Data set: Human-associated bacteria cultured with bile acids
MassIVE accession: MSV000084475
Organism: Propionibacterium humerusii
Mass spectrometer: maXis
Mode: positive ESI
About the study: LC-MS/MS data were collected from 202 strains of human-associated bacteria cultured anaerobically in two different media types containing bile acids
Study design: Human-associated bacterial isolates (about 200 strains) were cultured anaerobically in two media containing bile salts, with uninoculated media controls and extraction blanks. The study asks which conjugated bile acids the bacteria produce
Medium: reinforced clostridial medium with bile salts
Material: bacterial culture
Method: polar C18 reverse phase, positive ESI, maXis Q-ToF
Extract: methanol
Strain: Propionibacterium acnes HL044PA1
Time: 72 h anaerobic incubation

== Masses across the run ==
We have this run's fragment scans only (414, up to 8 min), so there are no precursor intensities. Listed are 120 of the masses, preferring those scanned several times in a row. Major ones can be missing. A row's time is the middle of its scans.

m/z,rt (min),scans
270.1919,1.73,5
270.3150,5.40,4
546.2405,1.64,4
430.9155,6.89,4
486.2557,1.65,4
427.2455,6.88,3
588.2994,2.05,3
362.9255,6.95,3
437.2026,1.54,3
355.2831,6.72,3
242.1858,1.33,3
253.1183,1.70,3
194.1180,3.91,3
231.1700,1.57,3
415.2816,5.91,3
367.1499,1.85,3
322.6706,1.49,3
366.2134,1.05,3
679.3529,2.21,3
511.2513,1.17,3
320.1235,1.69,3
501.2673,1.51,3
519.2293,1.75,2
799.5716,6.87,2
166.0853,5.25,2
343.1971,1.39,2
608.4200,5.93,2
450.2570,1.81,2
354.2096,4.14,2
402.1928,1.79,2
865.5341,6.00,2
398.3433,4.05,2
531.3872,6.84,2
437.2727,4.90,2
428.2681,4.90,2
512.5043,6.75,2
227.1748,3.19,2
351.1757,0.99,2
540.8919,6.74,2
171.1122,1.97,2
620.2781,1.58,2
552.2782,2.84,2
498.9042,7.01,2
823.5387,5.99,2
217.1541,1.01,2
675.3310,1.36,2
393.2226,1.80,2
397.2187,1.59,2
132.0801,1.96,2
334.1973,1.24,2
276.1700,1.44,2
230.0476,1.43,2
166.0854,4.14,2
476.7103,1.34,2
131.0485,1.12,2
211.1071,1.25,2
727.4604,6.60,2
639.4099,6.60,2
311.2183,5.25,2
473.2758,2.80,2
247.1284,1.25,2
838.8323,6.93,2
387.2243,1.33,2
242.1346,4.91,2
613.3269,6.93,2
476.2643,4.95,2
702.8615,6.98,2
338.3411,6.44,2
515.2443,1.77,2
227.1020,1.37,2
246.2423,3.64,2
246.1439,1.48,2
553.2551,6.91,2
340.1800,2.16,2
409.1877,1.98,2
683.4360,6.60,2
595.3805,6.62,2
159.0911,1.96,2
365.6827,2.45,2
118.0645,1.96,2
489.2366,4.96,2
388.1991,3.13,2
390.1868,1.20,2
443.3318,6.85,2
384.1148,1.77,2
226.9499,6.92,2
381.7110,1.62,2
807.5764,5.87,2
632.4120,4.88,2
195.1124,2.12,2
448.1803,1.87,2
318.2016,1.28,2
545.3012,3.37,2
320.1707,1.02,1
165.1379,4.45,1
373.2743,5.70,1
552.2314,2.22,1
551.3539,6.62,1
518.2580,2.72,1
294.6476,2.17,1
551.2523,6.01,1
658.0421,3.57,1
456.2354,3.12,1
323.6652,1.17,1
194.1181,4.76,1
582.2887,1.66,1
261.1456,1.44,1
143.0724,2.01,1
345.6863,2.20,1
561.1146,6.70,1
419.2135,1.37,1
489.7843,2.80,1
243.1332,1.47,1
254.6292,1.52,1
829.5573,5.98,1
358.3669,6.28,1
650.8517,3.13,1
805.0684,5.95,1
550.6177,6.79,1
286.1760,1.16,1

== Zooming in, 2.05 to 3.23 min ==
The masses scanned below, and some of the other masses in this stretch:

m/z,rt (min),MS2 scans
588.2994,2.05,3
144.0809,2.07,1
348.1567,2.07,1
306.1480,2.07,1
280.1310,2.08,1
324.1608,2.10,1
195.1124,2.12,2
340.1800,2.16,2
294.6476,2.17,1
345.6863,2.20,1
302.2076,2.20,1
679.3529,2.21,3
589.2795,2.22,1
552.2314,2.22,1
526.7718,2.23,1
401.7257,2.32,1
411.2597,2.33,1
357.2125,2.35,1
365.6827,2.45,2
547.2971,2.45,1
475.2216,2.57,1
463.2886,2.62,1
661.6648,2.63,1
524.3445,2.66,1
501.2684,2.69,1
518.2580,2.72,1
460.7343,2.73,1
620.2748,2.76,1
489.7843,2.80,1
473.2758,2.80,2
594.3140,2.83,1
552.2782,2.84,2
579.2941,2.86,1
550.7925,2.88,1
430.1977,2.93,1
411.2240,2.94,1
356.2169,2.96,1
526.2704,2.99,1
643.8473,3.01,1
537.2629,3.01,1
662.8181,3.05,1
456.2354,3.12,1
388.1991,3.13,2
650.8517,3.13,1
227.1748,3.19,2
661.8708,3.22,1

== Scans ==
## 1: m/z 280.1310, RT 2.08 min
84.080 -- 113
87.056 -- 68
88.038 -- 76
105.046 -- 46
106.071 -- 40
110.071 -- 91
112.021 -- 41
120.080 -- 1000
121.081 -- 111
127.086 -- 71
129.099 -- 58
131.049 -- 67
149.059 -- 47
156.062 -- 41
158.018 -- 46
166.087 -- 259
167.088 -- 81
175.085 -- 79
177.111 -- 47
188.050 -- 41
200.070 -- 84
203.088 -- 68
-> Likely formula C13H17N3O4 ([M+H]+, ion C13H18N3O4+). A better scan would help confirm this. Estimated probability 0.80.
Peaks: 84.080 C5H10N+; 87.056 C3H7N2O+; 105.046 C6H5N2+; 110.071 C5H8N3+; 127.086 C6H11N2O+; 131.049 C9H7O+; 149.059 C9H9O2+; 166.087 C9H12NO2+; 200.070 C12H10NO2+
Candidates for C13H17N3O4 [M+H]+, with the chance of each: Gly-Gly-Phe, NCC(=O)NCC(=O)NC(Cc1ccccc1)C(=O)O 0.13; NNC(=O)CCC(=O)NC(Cc1ccccc1)C(=O)O (in silico) 0.03; not listed 0.84

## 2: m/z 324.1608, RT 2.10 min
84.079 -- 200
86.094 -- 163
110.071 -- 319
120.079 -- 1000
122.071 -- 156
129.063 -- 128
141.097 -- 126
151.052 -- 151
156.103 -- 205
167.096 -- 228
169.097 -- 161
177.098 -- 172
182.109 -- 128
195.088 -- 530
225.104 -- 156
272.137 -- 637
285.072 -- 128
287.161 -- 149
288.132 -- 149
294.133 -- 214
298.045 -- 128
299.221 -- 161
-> Best ion formula, uncertain: C20H22NO3+. A better scan would help confirm this. Much of the strong signal is not assigned to this ion.

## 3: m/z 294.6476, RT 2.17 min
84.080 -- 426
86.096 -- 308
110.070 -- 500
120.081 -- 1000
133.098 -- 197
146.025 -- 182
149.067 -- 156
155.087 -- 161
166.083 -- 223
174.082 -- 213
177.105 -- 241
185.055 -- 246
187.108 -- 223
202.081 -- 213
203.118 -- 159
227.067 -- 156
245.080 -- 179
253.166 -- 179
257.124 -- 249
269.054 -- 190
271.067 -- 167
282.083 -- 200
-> Fragments with one fitting formula: 86.096 C5H12N+, 84.080 C5H10N+. No formula scored well. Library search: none.

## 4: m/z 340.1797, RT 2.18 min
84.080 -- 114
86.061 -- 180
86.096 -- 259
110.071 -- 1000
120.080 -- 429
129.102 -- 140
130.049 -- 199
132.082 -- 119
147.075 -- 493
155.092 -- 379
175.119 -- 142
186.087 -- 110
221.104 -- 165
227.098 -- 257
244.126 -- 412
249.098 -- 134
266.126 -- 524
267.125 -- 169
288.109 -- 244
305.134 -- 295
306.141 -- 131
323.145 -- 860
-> Fragments with one fitting formula: 110.071 C5H8N3+, 86.096 C5H12N+, 86.061 C4H8NO+, 84.080 C5H10N+. No formula scored well. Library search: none.

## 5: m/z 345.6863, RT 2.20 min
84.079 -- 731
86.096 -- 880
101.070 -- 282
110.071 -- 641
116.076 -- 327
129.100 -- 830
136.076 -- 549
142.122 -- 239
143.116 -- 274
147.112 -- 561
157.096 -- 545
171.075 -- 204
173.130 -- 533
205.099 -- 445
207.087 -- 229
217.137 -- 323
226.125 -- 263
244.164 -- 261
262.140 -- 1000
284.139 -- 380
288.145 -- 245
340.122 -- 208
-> Fragments with one fitting formula: 136.076 C8H10NO+, 101.070 C4H9N2O+, 86.096 C5H12N+. No formula scored well. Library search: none.

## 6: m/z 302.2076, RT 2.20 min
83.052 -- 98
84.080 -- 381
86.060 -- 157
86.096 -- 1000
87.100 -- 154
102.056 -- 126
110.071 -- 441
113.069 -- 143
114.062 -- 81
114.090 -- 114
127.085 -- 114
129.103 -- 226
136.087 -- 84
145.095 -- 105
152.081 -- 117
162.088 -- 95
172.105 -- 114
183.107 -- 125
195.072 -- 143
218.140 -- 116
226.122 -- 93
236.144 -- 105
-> Best ion formula, uncertain: C14H28N3O4+. Estimated probability 0.53.
Peaks: 84.080 C5H10N+; 86.060 C4H8NO+; 86.096 C5H12N+; 102.056 C4H8NO2+; 110.071 C5H8N3+; 129.103 C6H13N2O+; 136.087 C7H10N3+; 152.081 C7H10N3O+; 162.088 C5H12N3O3+; 218.140 C13H18N2O+•
Candidates for C14H27N3O4 [M+H]+, with the chance of each: CC(=O)NC(CC(C)C)C(=O)NC(CCCCN)C(=O)O 0.05; CC(C)CC(N)C(=O)NCC(=O)NC(CC(C)C)C(=O)O 0.05; Ile-Gly-Ile, CCC(C)C(N)C(=O)NCC(=O)NC(C(=O)O)C(C)CC 0.04; not listed 0.86

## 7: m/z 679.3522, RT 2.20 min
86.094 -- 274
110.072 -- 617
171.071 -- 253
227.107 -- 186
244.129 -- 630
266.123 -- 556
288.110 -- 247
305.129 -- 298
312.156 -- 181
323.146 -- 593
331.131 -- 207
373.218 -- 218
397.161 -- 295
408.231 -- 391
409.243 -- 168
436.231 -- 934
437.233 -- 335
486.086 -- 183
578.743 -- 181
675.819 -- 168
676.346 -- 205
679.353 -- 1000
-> Best ion formula, uncertain: C29H47N10O9+. Estimated probability 0.58.
Peaks: 110.072 C5H8N3+; 227.107 C15H15O2+; 408.231 C13H30N9O6+; 679.353 C29H47N10O9+ precursor
Candidates for C29H46N10O9 [M+H]+, with the chance of each: CC(C)CC(NC(=O)CNC(=O)C(CCC(N)=O)NC(=O)C(N)Cc1cnc[nH]1)C(=O)N1CCCC1C(=O)NC(CCC(N)=O)C(=O)O 0.22; not listed 0.78

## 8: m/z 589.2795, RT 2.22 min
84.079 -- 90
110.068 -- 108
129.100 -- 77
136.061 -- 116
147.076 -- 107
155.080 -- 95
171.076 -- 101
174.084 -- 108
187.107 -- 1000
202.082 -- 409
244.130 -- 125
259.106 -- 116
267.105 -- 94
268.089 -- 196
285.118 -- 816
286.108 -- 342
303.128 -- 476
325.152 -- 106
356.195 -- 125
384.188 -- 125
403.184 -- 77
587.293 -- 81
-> Fragments with one fitting formula: 171.076 C7H11N2O3+, 147.076 C5H11N2O3+. No formula scored well. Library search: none.

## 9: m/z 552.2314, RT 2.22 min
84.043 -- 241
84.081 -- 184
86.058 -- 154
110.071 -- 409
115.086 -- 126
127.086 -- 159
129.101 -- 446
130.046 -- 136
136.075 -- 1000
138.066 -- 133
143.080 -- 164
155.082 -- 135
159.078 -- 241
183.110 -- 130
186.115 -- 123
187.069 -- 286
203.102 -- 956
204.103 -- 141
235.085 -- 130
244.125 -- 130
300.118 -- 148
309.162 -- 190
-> Likely formula C24H33N5O10 ([M+H]+, ion C24H34N5O10+). A better scan would help confirm this. Estimated probability 0.83.
Peaks: 84.081 C5H10N+; 110.071 C5H8N3+; 115.086 C5H11N2O+; 127.086 C6H11N2O+; 136.075 C8H10NO+; 138.066 C6H8N3O+; 155.082 C7H11N2O2+; 186.115 C12H14N2+•; 187.069 C5H9N5O3+•; 203.102 C8H15N2O4+; 244.125 C5H18N5O6+; 300.118 C12H18N3O6+
Candidates for C24H33N5O10 [M+H]+, with the chance of each: CC(NC(=O)C(N)CC(=O)O)C(=O)NC(Cc1ccc(O)cc1)C(=O)N1CCCC1C(=O)NC(CO)C(=O)O 0.44; not listed 0.56

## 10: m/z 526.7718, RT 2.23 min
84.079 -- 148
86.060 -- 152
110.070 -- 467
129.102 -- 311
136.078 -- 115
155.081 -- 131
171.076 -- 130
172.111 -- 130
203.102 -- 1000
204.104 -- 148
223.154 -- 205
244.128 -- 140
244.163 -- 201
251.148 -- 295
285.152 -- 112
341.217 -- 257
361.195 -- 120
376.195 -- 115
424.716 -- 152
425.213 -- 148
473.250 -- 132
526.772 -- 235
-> Fragments with one fitting formula: 172.111 C12H14N+, 171.076 C7H11N2O3+, 86.060 C4H8NO+. No formula scored well. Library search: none.

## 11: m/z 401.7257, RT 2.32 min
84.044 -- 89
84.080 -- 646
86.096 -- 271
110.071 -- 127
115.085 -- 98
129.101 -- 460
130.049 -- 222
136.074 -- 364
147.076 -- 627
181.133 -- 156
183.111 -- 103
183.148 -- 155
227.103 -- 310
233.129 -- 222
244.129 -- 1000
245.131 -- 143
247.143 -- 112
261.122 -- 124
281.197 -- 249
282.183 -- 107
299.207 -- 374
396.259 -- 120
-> Fragments with one fitting formula: 147.076 C5H11N2O3+, 130.049 C5H8NO3+, 110.071 C5H8N3+, 86.096 C5H12N+, 84.080 C5H10N+, 84.044 C4H6NO+. No formula scored well. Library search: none.

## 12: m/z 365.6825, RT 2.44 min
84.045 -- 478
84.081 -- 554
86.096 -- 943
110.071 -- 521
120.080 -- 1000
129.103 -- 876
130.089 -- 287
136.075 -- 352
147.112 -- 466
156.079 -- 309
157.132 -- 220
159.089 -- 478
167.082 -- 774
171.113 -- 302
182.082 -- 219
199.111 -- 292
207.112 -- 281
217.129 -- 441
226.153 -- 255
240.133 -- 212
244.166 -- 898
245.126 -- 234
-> Fragments with one fitting formula: 147.112 C6H15N2O2+, 129.103 C6H13N2O+, 110.071 C5H8N3+, 86.096 C5H12N+, 84.081 C5H10N+, 84.045 C4H6NO+. No formula scored well. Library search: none.

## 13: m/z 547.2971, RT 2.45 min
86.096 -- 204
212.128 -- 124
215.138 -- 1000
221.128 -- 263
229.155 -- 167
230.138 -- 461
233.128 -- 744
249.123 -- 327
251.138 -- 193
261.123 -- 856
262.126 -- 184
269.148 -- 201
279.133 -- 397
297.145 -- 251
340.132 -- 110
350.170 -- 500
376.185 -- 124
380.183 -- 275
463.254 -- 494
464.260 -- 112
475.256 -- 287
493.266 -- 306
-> Neutral losses: 3 H2O to 493.266. Fragments with one fitting formula: 86.096 C5H12N+. No formula scored well. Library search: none.

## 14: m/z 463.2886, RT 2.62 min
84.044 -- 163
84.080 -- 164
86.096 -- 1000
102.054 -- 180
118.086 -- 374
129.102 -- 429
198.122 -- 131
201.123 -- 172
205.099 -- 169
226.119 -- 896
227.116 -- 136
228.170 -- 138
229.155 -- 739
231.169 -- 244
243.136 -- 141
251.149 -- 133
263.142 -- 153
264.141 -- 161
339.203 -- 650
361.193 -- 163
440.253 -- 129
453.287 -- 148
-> Fragments with one fitting formula: 129.102 C6H13N2O+, 118.086 C5H12NO2+, 102.054 C4H8NO2+, 86.096 C5H12N+, 84.080 C5H10N+, 84.044 C4H6NO+. No formula scored well. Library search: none.

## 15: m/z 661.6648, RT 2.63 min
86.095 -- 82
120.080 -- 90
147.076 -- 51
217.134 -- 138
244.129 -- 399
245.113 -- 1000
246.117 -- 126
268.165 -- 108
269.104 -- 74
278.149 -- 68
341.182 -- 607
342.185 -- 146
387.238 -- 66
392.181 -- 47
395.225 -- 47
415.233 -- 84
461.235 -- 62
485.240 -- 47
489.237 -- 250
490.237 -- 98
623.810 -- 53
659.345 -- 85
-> Fragments with one fitting formula: 147.076 C5H11N2O3+. No formula scored well. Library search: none.

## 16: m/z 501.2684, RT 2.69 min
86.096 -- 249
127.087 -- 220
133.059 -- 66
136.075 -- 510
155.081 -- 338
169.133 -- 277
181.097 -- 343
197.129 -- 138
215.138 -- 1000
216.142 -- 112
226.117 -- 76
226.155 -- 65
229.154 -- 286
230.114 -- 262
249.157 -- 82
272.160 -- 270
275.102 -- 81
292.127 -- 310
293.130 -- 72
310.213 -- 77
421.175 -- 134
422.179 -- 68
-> Fragments with one fitting formula: 127.087 C6H11N2O+, 86.096 C5H12N+. No formula scored well. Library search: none.

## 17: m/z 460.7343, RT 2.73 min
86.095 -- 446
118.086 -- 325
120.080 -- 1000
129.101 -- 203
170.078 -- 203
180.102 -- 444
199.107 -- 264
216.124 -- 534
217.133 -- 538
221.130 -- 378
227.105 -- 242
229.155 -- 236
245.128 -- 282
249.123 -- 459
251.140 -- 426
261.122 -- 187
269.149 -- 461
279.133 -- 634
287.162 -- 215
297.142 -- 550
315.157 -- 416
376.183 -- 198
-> Fragments with one fitting formula: 118.086 C5H12NO2+. No formula scored well. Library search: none.

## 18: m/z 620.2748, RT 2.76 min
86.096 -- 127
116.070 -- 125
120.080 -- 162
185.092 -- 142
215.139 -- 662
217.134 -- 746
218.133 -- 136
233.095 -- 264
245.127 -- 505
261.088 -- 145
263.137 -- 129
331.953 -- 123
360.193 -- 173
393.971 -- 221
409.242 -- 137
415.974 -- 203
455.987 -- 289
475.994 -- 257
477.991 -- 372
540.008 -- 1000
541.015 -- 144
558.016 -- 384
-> Likely formula C29H41N5O8S ([M+H]+, ion C29H42N5O8S+). Estimated probability 0.95.
Peaks: 86.096 C5H12N+; 116.070 C5H10NO2+; 185.092 C8H13N2O3+; 215.139 C10H19N2O3+; 217.134 C13H17N2O+
Candidates for C29H41N5O8S [M+H]+, with the chance of each: CSCCC(NC(=O)C(N)CCC(=O)O)C(=O)N1CCCC1C(=O)NC(Cc1ccccc1)C(=O)N1CCCC1C(=O)O (in silico) 0.12; CSCCC(N)C(=O)NC(CCC(=O)O)C(=O)N1CCCC1C(=O)NC(Cc1ccccc1)C(=O)N1CCCC1C(=O)O (in silico) 0.03; not listed 0.85

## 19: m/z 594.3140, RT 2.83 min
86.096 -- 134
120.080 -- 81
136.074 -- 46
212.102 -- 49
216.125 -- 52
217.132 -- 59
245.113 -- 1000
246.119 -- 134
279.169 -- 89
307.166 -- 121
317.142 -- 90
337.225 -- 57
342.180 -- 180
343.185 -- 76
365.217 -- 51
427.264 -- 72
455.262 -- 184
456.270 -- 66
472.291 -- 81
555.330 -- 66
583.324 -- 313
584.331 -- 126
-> Fragments with one fitting formula: 86.096 C5H12N+. No formula scored well. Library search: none.

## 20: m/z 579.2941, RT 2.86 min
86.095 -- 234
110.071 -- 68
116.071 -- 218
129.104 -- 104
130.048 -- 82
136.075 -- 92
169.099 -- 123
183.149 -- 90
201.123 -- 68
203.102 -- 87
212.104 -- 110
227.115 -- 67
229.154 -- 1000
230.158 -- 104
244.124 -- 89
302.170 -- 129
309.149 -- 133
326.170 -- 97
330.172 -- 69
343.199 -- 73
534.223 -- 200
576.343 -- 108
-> Fragments with one fitting formula: 116.071 C5H10NO2+, 110.071 C5H8N3+, 86.095 C5H12N+. No formula scored well. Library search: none.

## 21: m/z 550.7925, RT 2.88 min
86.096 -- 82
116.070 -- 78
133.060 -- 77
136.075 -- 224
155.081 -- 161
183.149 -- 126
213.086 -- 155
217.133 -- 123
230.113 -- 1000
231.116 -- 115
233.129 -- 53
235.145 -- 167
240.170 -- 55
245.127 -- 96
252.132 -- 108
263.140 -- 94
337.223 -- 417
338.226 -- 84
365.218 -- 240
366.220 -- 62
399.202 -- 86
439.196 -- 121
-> Fragments with one fitting formula: 116.070 C5H10NO2+, 86.096 C5H12N+. No formula scored well. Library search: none.

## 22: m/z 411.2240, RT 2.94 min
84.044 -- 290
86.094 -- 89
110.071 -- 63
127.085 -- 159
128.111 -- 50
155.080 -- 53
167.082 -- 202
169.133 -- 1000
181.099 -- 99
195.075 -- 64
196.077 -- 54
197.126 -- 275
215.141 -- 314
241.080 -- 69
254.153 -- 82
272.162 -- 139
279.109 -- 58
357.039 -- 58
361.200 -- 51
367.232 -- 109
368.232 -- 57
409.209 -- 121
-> Best ion formula, uncertain: C19H31N4O6+. A better scan would help confirm this. Estimated probability 0.78.
Peaks: 84.044 C4H6NO+; 110.071 C5H8N3+; 167.082 C8H11N2O2+; 169.133 C9H17N2O+; 196.077 C13H10NO+; 215.141 C13H17N3+•; 254.153 C17H20NO+; 279.109 C12H15N4O4+; 367.232 C18H31N4O4+ (loss of CO2)

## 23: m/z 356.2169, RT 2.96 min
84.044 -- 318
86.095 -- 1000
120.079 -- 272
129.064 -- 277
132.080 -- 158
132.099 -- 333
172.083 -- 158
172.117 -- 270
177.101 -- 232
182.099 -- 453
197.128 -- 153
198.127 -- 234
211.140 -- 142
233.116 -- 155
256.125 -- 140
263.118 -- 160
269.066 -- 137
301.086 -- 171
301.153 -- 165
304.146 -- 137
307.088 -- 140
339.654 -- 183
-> Best ion formula, uncertain: C17H30N3O5+. A better scan would help confirm this.

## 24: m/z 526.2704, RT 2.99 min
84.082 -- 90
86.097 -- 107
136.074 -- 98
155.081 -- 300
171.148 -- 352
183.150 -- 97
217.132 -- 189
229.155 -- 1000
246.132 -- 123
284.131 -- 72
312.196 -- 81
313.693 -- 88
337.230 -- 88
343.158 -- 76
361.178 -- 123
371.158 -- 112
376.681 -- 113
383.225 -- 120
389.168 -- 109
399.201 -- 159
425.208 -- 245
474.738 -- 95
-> Fragments with one fitting formula: 86.097 C5H12N+, 84.082 C5H10N+. No formula scored well. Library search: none.

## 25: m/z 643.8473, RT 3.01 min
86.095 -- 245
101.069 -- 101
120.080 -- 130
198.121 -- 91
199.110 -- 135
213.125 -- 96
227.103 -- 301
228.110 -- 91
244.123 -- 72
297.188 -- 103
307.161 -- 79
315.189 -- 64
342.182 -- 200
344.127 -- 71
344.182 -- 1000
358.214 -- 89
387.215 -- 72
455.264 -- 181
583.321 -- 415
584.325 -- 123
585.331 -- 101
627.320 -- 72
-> No formula scored well. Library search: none.

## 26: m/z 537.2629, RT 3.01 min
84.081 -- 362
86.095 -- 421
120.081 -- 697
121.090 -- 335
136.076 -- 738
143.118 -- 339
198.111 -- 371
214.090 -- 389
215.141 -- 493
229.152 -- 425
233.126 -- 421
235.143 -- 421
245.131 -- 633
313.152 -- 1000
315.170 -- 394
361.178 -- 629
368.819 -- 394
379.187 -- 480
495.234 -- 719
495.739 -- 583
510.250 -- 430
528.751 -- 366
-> Neutral losses: HCN to 510.250. Fragments with one fitting formula: 143.118 C7H15N2O+, 136.076 C8H10NO+, 84.081 C5H10N+. No formula scored well. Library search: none.

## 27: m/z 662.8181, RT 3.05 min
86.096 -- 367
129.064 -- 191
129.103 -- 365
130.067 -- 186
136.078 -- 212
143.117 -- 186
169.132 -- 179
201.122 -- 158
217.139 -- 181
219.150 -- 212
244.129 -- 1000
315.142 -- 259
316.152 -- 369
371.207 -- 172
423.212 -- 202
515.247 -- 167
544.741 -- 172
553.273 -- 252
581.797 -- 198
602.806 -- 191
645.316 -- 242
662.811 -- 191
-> Fragments with one fitting formula: 86.096 C5H12N+. No formula scored well. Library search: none.

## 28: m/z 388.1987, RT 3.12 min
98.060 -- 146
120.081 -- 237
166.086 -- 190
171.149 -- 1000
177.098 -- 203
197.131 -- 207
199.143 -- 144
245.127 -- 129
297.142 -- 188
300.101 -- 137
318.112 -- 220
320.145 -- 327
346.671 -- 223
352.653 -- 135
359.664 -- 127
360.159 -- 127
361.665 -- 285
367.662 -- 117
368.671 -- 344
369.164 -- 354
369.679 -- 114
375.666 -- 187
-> No formula scored well. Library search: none.

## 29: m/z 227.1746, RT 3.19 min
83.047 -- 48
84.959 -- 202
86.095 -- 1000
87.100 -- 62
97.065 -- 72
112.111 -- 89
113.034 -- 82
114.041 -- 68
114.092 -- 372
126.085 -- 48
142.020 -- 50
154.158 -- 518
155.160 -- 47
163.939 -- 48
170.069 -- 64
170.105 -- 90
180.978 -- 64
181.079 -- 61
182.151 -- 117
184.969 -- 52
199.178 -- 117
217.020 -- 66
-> Ion formula C12H23N2O2+; adduct and structure open. A better scan would help confirm this.

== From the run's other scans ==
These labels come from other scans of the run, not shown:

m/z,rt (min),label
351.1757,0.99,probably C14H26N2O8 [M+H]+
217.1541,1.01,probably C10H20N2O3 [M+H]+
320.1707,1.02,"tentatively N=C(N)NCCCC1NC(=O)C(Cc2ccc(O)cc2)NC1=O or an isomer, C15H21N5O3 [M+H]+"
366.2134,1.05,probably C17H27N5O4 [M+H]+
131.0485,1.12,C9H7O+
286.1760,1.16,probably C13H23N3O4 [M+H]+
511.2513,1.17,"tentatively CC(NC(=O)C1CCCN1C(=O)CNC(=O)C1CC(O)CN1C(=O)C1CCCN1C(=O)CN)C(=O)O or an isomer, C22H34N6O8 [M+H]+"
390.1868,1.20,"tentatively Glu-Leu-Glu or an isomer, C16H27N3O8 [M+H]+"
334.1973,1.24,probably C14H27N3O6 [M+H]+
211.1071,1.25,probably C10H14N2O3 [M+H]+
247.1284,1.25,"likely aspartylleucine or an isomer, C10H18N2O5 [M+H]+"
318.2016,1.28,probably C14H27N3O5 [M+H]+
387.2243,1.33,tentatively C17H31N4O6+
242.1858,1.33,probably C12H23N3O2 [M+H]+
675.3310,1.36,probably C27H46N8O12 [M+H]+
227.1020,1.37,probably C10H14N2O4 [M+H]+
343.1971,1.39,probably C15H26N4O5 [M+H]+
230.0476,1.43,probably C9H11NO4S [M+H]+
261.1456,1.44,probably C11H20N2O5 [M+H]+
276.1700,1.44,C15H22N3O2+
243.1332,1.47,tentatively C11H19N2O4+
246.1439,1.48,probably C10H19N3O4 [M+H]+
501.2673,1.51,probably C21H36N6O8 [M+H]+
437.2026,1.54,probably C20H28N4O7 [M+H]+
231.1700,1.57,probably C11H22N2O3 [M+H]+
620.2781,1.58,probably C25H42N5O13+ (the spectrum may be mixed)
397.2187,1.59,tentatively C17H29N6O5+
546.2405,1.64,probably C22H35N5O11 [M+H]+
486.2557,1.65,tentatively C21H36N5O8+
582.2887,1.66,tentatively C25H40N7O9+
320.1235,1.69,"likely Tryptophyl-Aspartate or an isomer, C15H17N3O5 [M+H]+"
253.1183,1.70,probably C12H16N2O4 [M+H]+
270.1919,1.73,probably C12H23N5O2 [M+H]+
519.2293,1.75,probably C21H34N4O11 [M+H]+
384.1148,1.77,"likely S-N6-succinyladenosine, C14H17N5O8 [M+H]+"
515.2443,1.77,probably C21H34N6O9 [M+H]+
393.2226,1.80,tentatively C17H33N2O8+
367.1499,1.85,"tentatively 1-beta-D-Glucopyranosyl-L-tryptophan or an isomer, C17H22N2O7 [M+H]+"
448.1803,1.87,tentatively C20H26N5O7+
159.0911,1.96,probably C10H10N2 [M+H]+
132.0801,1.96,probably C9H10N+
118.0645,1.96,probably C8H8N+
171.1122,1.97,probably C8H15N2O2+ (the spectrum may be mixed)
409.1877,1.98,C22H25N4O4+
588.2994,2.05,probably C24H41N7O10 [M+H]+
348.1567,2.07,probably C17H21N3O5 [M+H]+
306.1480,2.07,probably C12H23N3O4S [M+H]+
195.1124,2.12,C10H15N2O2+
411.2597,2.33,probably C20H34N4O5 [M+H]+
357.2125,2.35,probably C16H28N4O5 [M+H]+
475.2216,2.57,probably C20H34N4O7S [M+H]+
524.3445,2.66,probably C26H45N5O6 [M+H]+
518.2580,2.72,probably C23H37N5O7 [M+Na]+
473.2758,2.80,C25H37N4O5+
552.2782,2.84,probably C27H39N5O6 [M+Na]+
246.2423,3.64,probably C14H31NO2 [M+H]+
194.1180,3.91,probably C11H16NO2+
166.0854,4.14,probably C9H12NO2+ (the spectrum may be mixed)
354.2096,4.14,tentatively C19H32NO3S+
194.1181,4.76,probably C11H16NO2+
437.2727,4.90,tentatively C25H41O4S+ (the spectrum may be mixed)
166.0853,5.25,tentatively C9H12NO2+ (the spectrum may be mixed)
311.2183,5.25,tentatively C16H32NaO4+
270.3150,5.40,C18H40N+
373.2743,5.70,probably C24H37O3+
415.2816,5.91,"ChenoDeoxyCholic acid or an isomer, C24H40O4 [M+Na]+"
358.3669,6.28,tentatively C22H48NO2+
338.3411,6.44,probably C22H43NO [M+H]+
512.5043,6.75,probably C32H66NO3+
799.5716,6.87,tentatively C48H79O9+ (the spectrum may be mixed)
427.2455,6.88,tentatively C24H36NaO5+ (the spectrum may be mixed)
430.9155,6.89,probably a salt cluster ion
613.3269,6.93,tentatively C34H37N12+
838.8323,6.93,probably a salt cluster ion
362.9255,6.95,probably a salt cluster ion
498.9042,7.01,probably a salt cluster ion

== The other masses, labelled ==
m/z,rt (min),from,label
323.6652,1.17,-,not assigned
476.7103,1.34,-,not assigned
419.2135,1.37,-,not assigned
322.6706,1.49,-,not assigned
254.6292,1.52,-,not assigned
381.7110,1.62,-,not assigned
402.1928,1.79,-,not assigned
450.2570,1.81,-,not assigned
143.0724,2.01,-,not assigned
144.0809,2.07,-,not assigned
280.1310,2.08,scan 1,probably C13H17N3O4 [M+H]+
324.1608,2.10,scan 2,tentatively C20H22NO3+ (the spectrum may be mixed)
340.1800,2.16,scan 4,not assigned
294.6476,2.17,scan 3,not assigned
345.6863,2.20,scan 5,not assigned
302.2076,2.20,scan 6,tentatively C14H28N3O4+
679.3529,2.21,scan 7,tentatively C29H47N10O9+
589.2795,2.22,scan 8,not assigned
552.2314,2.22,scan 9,probably C24H33N5O10 [M+H]+
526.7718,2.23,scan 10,not assigned
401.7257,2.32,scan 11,not assigned
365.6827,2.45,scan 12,not assigned
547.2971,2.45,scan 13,not assigned
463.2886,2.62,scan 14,not assigned
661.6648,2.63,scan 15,not assigned
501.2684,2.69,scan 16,not assigned
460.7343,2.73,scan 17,not assigned
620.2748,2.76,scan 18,probably C29H41N5O8S [M+H]+
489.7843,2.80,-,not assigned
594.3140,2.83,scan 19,not assigned
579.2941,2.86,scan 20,not assigned
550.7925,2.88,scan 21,not assigned
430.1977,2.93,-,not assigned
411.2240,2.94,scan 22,tentatively C19H31N4O6+
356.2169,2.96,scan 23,tentatively C17H30N3O5+
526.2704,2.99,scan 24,not assigned
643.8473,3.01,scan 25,not assigned
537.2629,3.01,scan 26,not assigned
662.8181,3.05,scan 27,not assigned
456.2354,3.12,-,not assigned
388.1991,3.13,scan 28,not assigned
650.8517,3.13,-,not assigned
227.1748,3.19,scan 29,probably C12H23N2O2+
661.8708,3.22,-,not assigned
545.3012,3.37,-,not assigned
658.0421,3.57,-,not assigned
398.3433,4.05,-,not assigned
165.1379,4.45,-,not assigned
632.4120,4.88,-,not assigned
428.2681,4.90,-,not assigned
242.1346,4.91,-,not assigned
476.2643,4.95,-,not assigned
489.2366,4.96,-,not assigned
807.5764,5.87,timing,probably [2M+Na]+ of the molecule that gives 415.2816 (ChenoDeoxyCholic acid or an isomer)
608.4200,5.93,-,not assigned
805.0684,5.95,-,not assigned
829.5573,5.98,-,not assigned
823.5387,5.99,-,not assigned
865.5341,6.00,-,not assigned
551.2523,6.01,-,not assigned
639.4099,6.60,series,"probably a PEG-type polymer or detergent, in a series with steps of C2H4O"
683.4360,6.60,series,"probably a PEG-type polymer or detergent, in a series with steps of C2H4O"
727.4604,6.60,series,"probably a PEG-type polymer or detergent, in a series with steps of C2H4O"
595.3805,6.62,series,"probably a PEG-type polymer or detergent, in a series with steps of C2H4O"
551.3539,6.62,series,"probably a PEG-type polymer or detergent, in a series with steps of C2H4O"
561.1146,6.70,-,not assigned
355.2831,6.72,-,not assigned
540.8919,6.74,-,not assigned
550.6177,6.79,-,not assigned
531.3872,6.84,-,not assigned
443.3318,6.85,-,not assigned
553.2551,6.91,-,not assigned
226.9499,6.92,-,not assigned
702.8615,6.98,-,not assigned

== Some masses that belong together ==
- At 5.91 min, 2 masses probably come from one molecule, ChenoDeoxyCholic acid or an isomer (C24H40O4): 415.2816 [M+Na]+ and 807.5764 [2M+Na]+.